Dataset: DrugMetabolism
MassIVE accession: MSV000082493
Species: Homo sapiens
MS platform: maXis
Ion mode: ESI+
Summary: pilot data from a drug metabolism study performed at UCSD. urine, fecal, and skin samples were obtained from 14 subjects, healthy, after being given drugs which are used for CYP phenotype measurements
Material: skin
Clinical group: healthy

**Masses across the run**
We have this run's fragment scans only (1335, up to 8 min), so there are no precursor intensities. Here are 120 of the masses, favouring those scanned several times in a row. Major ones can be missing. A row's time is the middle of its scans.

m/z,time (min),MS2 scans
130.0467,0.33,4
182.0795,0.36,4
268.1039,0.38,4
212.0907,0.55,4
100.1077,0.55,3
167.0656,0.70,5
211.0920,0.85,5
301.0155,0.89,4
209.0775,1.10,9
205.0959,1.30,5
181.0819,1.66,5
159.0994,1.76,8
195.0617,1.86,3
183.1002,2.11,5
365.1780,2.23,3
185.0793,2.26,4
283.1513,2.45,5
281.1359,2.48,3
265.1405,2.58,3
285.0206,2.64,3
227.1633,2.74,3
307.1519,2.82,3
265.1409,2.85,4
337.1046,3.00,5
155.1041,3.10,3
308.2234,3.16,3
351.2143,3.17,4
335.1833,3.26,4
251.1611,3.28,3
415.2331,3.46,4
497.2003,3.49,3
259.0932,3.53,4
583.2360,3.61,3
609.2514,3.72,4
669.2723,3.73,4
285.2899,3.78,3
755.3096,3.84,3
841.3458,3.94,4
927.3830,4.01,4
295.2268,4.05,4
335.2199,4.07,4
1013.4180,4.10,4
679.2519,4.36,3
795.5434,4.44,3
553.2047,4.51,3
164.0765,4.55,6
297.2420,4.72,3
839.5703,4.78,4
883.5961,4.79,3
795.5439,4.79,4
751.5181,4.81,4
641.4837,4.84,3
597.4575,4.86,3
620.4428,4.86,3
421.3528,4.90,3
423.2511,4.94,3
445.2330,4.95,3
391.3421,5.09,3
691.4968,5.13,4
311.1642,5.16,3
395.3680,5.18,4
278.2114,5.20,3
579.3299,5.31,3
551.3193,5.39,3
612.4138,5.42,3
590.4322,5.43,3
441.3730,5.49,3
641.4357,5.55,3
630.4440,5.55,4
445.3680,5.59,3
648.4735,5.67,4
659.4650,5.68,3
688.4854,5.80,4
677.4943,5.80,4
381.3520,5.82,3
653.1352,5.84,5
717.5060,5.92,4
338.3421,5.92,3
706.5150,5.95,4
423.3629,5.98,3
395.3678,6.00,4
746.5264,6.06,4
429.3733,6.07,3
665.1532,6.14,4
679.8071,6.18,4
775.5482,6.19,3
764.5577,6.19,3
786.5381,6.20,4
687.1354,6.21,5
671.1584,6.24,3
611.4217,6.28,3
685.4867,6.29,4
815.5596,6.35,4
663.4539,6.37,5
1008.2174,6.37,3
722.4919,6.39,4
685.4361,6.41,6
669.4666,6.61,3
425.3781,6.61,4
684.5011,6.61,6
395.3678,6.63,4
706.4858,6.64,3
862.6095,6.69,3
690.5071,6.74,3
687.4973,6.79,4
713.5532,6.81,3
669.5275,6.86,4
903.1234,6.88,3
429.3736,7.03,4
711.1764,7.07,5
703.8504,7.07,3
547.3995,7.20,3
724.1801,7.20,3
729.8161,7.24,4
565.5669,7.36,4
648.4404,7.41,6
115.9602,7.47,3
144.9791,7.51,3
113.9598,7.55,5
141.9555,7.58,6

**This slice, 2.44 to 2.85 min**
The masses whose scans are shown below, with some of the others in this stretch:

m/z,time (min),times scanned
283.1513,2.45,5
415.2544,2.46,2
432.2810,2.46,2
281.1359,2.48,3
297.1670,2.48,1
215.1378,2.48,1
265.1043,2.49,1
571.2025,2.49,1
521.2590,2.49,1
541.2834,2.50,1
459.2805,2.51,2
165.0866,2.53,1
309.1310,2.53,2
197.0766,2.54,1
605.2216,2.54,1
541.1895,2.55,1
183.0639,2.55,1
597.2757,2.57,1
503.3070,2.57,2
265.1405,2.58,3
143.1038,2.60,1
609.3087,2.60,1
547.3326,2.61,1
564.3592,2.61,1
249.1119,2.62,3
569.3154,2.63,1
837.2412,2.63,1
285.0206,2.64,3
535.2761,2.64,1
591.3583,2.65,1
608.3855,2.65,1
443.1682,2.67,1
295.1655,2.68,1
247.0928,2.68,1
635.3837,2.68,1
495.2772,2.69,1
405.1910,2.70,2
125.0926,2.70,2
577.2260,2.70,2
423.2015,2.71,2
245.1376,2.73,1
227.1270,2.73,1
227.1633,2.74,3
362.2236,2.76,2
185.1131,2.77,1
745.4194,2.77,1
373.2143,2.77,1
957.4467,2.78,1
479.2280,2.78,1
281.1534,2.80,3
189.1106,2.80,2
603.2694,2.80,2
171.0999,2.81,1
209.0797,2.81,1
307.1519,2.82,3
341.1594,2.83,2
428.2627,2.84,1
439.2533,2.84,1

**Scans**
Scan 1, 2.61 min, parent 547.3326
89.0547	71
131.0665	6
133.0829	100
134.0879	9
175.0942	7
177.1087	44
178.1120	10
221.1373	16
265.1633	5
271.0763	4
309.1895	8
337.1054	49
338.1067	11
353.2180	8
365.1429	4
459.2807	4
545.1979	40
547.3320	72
Ion formula C24H51O13+; adduct and structure open. Much of the strong signal is not assigned to this ion.

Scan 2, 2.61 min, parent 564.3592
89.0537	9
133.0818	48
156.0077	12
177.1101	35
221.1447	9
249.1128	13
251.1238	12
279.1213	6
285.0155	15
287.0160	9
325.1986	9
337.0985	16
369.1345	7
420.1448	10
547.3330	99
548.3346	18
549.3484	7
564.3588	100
Likely dodecaethylene glycol, OCCOCCOCCOCCOCCOCCOCCOCCOCCOCCOCCOCCO (C24H50O13, [M+NH4]+). This scan alone may not settle the call.
Ranked candidates for C24H50O13 [M+NH4]+:
dodecaethylene glycol, OCCOCCOCCOCCOCCOCCOCCOCCOCCOCCOCCOCCO (79%)
other (21%)
Peak formulas, by exact mass:
m/z 564.3588 precursor
m/z 547.3330 C24H51O13+ loss of NH3
m/z 337.0985 C9H21O13+
m/z 279.1213 C15H19O5+
m/z 249.1128 C14H17O4+
m/z 177.1101 C8H17O4+ (piece *CCOCCOCCOCCO)

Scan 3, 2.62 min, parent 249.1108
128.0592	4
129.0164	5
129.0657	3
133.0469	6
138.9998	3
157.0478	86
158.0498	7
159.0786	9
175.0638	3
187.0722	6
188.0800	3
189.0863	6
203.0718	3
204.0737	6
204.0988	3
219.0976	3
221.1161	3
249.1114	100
Ion formula C14H17O4+; adduct and structure open. This scan alone may not settle the call.
Peak formulas, by exact mass:
m/z 249.1114 precursor
m/z 159.0786 C11H11O+ loss of C3H6O3
m/z 157.0478 C7H9O4+ loss of C7H8
m/z 129.0164 C5H5O4+ loss of C9H12

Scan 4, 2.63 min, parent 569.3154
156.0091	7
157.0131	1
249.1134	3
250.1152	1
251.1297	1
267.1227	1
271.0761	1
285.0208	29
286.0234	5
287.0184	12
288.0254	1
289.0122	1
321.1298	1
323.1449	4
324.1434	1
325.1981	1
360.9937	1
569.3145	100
Appears at about the same time as scan 2, and together they fit one molecule, C24H50O13, as [M+NH4]+ there and [M+Na]+ here. Likely dodecaethylene glycol, OCCOCCOCCOCCOCCOCCOCCOCCOCCOCCOCCOCCO (C24H50O13, [M+Na]+). Another ion of the same compound would help confirm this.
Peak formulas, by exact mass:
m/z 249.1134 C14H17O4+

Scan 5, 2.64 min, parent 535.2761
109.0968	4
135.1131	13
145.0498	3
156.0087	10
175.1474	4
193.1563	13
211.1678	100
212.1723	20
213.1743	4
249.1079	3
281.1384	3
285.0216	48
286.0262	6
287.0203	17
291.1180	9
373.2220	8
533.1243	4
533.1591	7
Likely formula C25H42O12 ([M+H]+, ion C25H43O12+).
Peak formulas, by exact mass:
m/z 373.2220 C19H33O7+ loss of C6H10O5
m/z 291.1180 C23H15+
m/z 285.0216 C11H9O9+
m/z 211.1678 C13H23O2+
m/z 193.1563 C13H21O+
m/z 175.1474 C13H19+

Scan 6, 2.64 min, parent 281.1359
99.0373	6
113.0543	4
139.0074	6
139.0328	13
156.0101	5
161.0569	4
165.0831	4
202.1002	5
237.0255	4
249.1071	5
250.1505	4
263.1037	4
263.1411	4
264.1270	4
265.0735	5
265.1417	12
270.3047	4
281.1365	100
Best ion formula, uncertain: C15H21O5+. This scan alone may not settle the call.

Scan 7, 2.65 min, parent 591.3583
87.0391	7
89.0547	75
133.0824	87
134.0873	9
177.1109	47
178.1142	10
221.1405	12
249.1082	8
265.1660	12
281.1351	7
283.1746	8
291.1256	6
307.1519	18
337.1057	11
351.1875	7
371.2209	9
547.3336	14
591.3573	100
Ion formula C26H55O14+; adduct and structure open. This scan alone may not settle the call.

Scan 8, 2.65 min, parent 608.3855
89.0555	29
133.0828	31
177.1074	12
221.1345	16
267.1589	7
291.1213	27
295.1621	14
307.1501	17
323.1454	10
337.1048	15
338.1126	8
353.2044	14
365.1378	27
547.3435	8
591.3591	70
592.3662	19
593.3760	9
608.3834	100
Ion formula C26H58NO14+; adduct and structure open. This scan alone may not settle the call.

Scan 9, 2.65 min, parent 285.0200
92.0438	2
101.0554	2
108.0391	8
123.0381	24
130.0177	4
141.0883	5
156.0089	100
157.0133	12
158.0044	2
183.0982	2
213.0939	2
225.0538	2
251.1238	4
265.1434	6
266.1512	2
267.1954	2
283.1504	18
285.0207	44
Tentatively Sulfaclozine, Nc1ccc(S(=O)(=O)Nc2cncc(Cl)n2)cc1 (C10H9ClN4O2S, [M+H]+). Class: Benzene and substituted derivatives. This scan alone may not settle the call.
Ranked candidates for C10H9ClN4O2S [M+H]+:
Sulfaclozine, Nc1ccc(S(=O)(=O)Nc2cncc(Cl)n2)cc1 (52%)
Sulfachloropyridazine, Nc1ccc(S(=O)(=O)Nc2ccc(Cl)nn2)cc1 (22%)
other (26%)

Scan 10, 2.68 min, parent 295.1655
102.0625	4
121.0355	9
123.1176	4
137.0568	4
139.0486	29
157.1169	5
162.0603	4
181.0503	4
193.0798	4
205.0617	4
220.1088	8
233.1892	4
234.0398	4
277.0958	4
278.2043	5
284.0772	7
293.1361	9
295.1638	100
Best ion formula, uncertain: C15H23N2O4+. This scan alone may not settle the call.

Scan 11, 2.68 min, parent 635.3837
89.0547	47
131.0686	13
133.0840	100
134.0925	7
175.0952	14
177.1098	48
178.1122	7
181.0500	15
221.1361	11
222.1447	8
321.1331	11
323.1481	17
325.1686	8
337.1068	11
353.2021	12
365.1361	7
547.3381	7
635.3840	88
Likely HO-PEG14-OH, OCCOCCOCCOCCOCCOCCOCCOCCOCCOCCOCCOCCOCCOCCO (C28H58O15, [M+H]+). Class: Organooxygen compounds.
Ranked candidates for C28H58O15 [M+H]+:
HO-PEG14-OH, OCCOCCOCCOCCOCCOCCOCCOCCOCCOCCOCCOCCOCCOCCO (83%)
other (17%)
Peak formulas, by exact mass:
m/z 635.3840 precursor
m/z 323.1481 C17H23O6+
m/z 321.1331 C17H21O6+
m/z 221.1361 C10H21O5+ (piece *CCOCCOCCOCCOCCO)
m/z 181.0500 C9H9O4+
m/z 177.1098 C8H17O4+ (piece *CCOCCOCCOCCO)
m/z 175.0952 C8H15O4+
m/z 133.0840 C6H13O3+ (piece *CCOCCOCCO)
m/z 131.0686 C6H11O3+

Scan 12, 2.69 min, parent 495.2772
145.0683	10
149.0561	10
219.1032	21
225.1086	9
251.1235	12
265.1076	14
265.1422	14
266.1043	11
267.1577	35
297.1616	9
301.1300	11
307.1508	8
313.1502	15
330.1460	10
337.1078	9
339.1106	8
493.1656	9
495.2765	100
Best ion formula, uncertain: C21H44NaO11+. Another ion of the same compound would help confirm this.

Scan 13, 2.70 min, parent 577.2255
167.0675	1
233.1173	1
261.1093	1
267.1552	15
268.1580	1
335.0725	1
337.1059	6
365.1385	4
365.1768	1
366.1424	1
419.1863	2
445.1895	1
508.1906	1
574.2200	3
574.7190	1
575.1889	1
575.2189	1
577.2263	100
Likely formula C27H38O12 ([M+Na]+, ion C27H38NaO12+). Another ion of the same compound would help confirm this.
Peak formulas, by exact mass:
m/z 365.1385 C13H26NaO10+
m/z 233.1173 C14H17O3+
m/z 167.0675 C7H12NaO3+

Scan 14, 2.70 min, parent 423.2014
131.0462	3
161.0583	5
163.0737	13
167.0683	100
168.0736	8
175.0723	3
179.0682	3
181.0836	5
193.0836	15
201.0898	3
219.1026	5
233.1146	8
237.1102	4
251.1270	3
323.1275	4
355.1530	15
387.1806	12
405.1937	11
Tentatively 5,5'-Dimethoxysecoisolariciresinol, COc1cc(CC(CO)C(CO)Cc2cc(OC)c(O)c(OC)c2)cc(OC)c1O (C22H30O8, [M+H]+). Class: Dibenzylbutane lignans.
Ranked candidates for C22H30O8 [M+H]+:
5,5'-Dimethoxysecoisolariciresinol, COc1cc(CC(CO)C(CO)Cc2cc(OC)c(O)c(OC)c2)cc(OC)c1O (58%)
other (42%)
Peak formulas, by exact mass:
m/z 387.1806 C22H27O6+ loss of 2 H2O
m/z 355.1530 C21H23O5+
m/z 323.1275 C20H19O4+
m/z 237.1102 C13H17O4+ loss of C9H14O4
m/z 233.1146 C14H17O3+ loss of C8H14O5
m/z 219.1026 C13H15O3+
m/z 193.0836 C11H13O3+
m/z 181.0836 C10H13O3+
m/z 167.0683 C9H11O3+
m/z 163.0737 C10H11O2+
m/z 161.0583 C10H9O2+

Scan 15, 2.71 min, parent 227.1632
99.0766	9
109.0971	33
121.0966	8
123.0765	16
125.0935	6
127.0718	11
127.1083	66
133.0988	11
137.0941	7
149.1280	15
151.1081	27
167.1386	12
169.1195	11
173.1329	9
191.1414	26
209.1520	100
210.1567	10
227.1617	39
Likely formula C13H22O3 ([M+H]+, ion C13H23O3+). Much of the strong signal is not assigned to this ion.

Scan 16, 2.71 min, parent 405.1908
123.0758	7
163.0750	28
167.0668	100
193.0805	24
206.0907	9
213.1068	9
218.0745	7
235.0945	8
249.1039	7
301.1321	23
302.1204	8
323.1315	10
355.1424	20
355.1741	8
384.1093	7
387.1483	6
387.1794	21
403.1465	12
Comes out with scan 14, and together they fit one molecule, C22H30O8, as [M+H]+ there and [M+H-H2O]+ here. The ion is then C22H29O7+.

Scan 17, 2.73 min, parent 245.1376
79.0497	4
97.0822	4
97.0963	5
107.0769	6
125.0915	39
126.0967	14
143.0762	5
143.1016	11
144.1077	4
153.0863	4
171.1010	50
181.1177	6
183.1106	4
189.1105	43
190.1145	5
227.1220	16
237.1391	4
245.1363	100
Ion formula C12H21O5+; adduct and structure open.

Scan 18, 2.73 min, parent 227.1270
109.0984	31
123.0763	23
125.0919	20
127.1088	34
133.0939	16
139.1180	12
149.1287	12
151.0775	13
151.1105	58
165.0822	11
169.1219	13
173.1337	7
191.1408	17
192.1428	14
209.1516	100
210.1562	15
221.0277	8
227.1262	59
Best ion formula, uncertain: C12H19O4+. This scan alone may not settle the call. Much of the strong signal is not assigned to this ion.

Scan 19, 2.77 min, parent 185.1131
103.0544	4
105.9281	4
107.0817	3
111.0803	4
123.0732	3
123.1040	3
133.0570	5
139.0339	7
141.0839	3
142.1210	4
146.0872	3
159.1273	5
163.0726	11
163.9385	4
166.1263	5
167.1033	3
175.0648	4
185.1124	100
Losses from the precursor: H2O to 167.1033.

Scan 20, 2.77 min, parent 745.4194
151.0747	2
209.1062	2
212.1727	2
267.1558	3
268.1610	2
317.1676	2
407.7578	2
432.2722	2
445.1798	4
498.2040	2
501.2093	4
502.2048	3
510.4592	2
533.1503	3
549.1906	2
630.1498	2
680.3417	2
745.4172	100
Ion formula C32H66NaO17+; adduct and structure open. Another ion of the same compound would help confirm this.

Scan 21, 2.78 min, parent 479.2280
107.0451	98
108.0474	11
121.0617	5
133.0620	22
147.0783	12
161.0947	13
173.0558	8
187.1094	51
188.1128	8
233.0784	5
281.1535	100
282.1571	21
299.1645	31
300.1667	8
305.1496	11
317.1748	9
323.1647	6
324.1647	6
Likely formula C25H34O9 ([M+H]+, ion C25H35O9+). This scan alone may not settle the call.
Ranked candidates for C25H34O9 [M+H]+:
OCC1OC(OC(CCc2ccc(O)cc2)CC(O)CCc2ccc(O)cc2)C(O)C(O)C1O (20%)
other (80%)
Peak formulas, by exact mass:
m/z 317.1748 C19H25O4+ loss of C6H10O5
m/z 299.1645 C19H23O3+ loss of C6H12O6
m/z 281.1535 C19H21O2+ loss of C6H14O7
m/z 233.0784 C13H13O4+
m/z 187.1094 C13H15O+
m/z 161.0947 C11H13O+
m/z 147.0783 C10H11O+

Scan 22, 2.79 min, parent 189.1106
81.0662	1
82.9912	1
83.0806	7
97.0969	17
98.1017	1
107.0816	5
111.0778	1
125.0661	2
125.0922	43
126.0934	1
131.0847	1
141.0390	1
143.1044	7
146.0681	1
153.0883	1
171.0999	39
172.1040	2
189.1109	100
[M+H]+, C9H16O4, C(=O)(O)CCCCCCCC(=O)O, Azelaic acid [level 2] Lipid shorthand: FA 9:1;O2. Class: Fatty Acyls.
Peak formulas, by exact mass:
m/z 189.1109 precursor
m/z 171.0999 C9H15O3+ loss of H2O
m/z 143.1044 C8H15O2+ loss of CH2O2

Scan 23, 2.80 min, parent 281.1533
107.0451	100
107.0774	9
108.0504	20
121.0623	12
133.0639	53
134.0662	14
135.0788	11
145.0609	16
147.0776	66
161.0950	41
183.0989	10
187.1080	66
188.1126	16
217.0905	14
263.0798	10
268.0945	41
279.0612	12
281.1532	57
Best ion formula, uncertain: C19H21O2+. This scan alone may not settle the call. Much of the strong signal is not assigned to this ion.

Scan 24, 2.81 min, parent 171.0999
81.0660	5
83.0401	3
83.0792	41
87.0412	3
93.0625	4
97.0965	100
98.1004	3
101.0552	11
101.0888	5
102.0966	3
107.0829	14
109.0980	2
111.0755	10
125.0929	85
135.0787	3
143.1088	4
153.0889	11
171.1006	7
Elutes with scan 22, and together they fit one molecule, C9H16O4, as [M+H]+ there and [M+H-H2O]+ here. That would make the ion C9H15O3+.

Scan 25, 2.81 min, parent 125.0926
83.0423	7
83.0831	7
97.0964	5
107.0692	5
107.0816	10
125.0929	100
Best ion formula, uncertain: C6H14NaO+. This scan alone may not settle the call.

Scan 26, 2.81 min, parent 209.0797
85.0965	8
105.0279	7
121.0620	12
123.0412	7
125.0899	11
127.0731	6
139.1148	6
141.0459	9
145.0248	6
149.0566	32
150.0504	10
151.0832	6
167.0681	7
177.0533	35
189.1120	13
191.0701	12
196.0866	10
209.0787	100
Best ion formula, uncertain: C11H13O4+.

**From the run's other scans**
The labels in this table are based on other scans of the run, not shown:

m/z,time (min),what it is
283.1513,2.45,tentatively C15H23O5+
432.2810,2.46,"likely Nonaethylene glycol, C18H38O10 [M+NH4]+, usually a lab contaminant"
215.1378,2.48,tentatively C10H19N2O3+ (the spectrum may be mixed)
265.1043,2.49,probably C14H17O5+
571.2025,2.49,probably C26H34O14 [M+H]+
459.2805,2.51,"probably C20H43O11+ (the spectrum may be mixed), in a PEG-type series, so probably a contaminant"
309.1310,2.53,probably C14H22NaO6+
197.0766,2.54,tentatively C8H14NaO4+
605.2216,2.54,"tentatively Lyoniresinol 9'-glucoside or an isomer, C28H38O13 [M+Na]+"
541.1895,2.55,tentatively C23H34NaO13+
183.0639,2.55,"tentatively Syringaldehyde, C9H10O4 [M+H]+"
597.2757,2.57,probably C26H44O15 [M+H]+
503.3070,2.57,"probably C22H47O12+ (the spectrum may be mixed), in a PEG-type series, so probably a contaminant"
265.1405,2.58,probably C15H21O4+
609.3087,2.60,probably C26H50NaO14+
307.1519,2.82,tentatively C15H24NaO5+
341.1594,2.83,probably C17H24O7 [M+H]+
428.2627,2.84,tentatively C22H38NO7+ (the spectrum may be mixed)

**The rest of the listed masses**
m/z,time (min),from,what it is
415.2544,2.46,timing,"probably [M+H]+ of the molecule that gives 432.2810 (likely Nonaethylene glycol), usually a lab contaminant"
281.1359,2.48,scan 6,tentatively C15H21O5+
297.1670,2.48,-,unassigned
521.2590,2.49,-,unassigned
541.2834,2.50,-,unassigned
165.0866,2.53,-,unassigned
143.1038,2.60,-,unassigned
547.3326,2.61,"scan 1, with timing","probably [M+H]+ of the molecule that gives 564.3592 (likely dodecaethylene glycol), usually a lab contaminant"
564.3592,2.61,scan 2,"likely dodecaethylene glycol, C24H50O13 [M+NH4]+, usually a lab contaminant"
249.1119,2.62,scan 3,probably C14H17O4+
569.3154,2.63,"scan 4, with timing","probably [M+Na]+ of the molecule that gives 564.3592 (likely dodecaethylene glycol), usually a lab contaminant"
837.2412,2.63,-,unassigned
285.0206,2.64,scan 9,"tentatively Sulfaclozine, C10H9ClN4O2S [M+H]+, often an added standard"
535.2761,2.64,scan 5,probably C25H42O12 [M+H]+
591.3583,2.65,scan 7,"probably C26H55O14+, in a PEG-type series, so probably a contaminant"
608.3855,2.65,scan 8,probably C26H58NO14+
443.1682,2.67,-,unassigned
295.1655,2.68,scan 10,tentatively C15H23N2O4+
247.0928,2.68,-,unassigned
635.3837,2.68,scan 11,"likely HO-PEG14-OH, C28H58O15 [M+H]+, usually a lab contaminant"
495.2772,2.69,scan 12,tentatively C21H44NaO11+
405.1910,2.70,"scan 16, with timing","probably [M+H-H2O]+ of the molecule that gives 423.2015 (tentatively 5,5'-Dimethoxysecoisolariciresinol)"
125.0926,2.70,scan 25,tentatively C6H14NaO+
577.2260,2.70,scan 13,probably C27H38O12 [M+Na]+
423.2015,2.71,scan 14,"tentatively 5,5'-Dimethoxysecoisolariciresinol, C22H30O8 [M+H]+"
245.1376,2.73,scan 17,probably C12H21O5+
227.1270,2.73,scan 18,tentatively C12H19O4+ (the spectrum may be mixed)
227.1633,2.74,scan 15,probably C13H22O3 [M+H]+ (the spectrum may be mixed)
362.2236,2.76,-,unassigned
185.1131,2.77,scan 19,unassigned
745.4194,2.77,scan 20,probably C32H66NaO17+
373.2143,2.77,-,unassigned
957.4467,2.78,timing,probably [2M+H]+ of the molecule that gives 479.2280 (C25H34O9)
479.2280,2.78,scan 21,probably C25H34O9 [M+H]+
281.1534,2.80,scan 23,tentatively C19H21O2+ (the spectrum may be mixed)
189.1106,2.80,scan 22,"putatively Azelaic acid, C9H16O4 [M+H]+"
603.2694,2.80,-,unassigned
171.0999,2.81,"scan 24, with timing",probably [M+H-H2O]+ of the molecule that gives 189.1106 (putatively Azelaic acid)
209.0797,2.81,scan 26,tentatively C11H13O4+
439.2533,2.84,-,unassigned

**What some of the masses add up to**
- At 2.46 min, 2 masses probably come from one molecule, likely Nonaethylene glycol (C18H38O10), usually a lab contaminant: 432.2810 [M+NH4]+ and 415.2544 [M+H]+.
- At 2.61 min, 3 masses probably come from one molecule, likely dodecaethylene glycol (C24H50O13), usually a lab contaminant: 564.3592 [M+NH4]+, 547.3326 [M+H]+ and 569.3154 [M+Na]+.
- At 2.71 min, 2 masses probably come from one molecule, tentatively 5,5'-Dimethoxysecoisolariciresinol (C22H30O8): 423.2015 [M+H]+ and 405.1910 [M+H-H2O]+.
- At 2.78 min, 2 masses probably come from one molecule, C25H34O9: 479.2280 [M+H]+ and 957.4467 [2M+H]+.
- At 2.80 min, 2 masses probably come from one molecule, putatively Azelaic acid (C9H16O4): 189.1106 [M+H]+ and 171.0999 [M+H-H2O]+.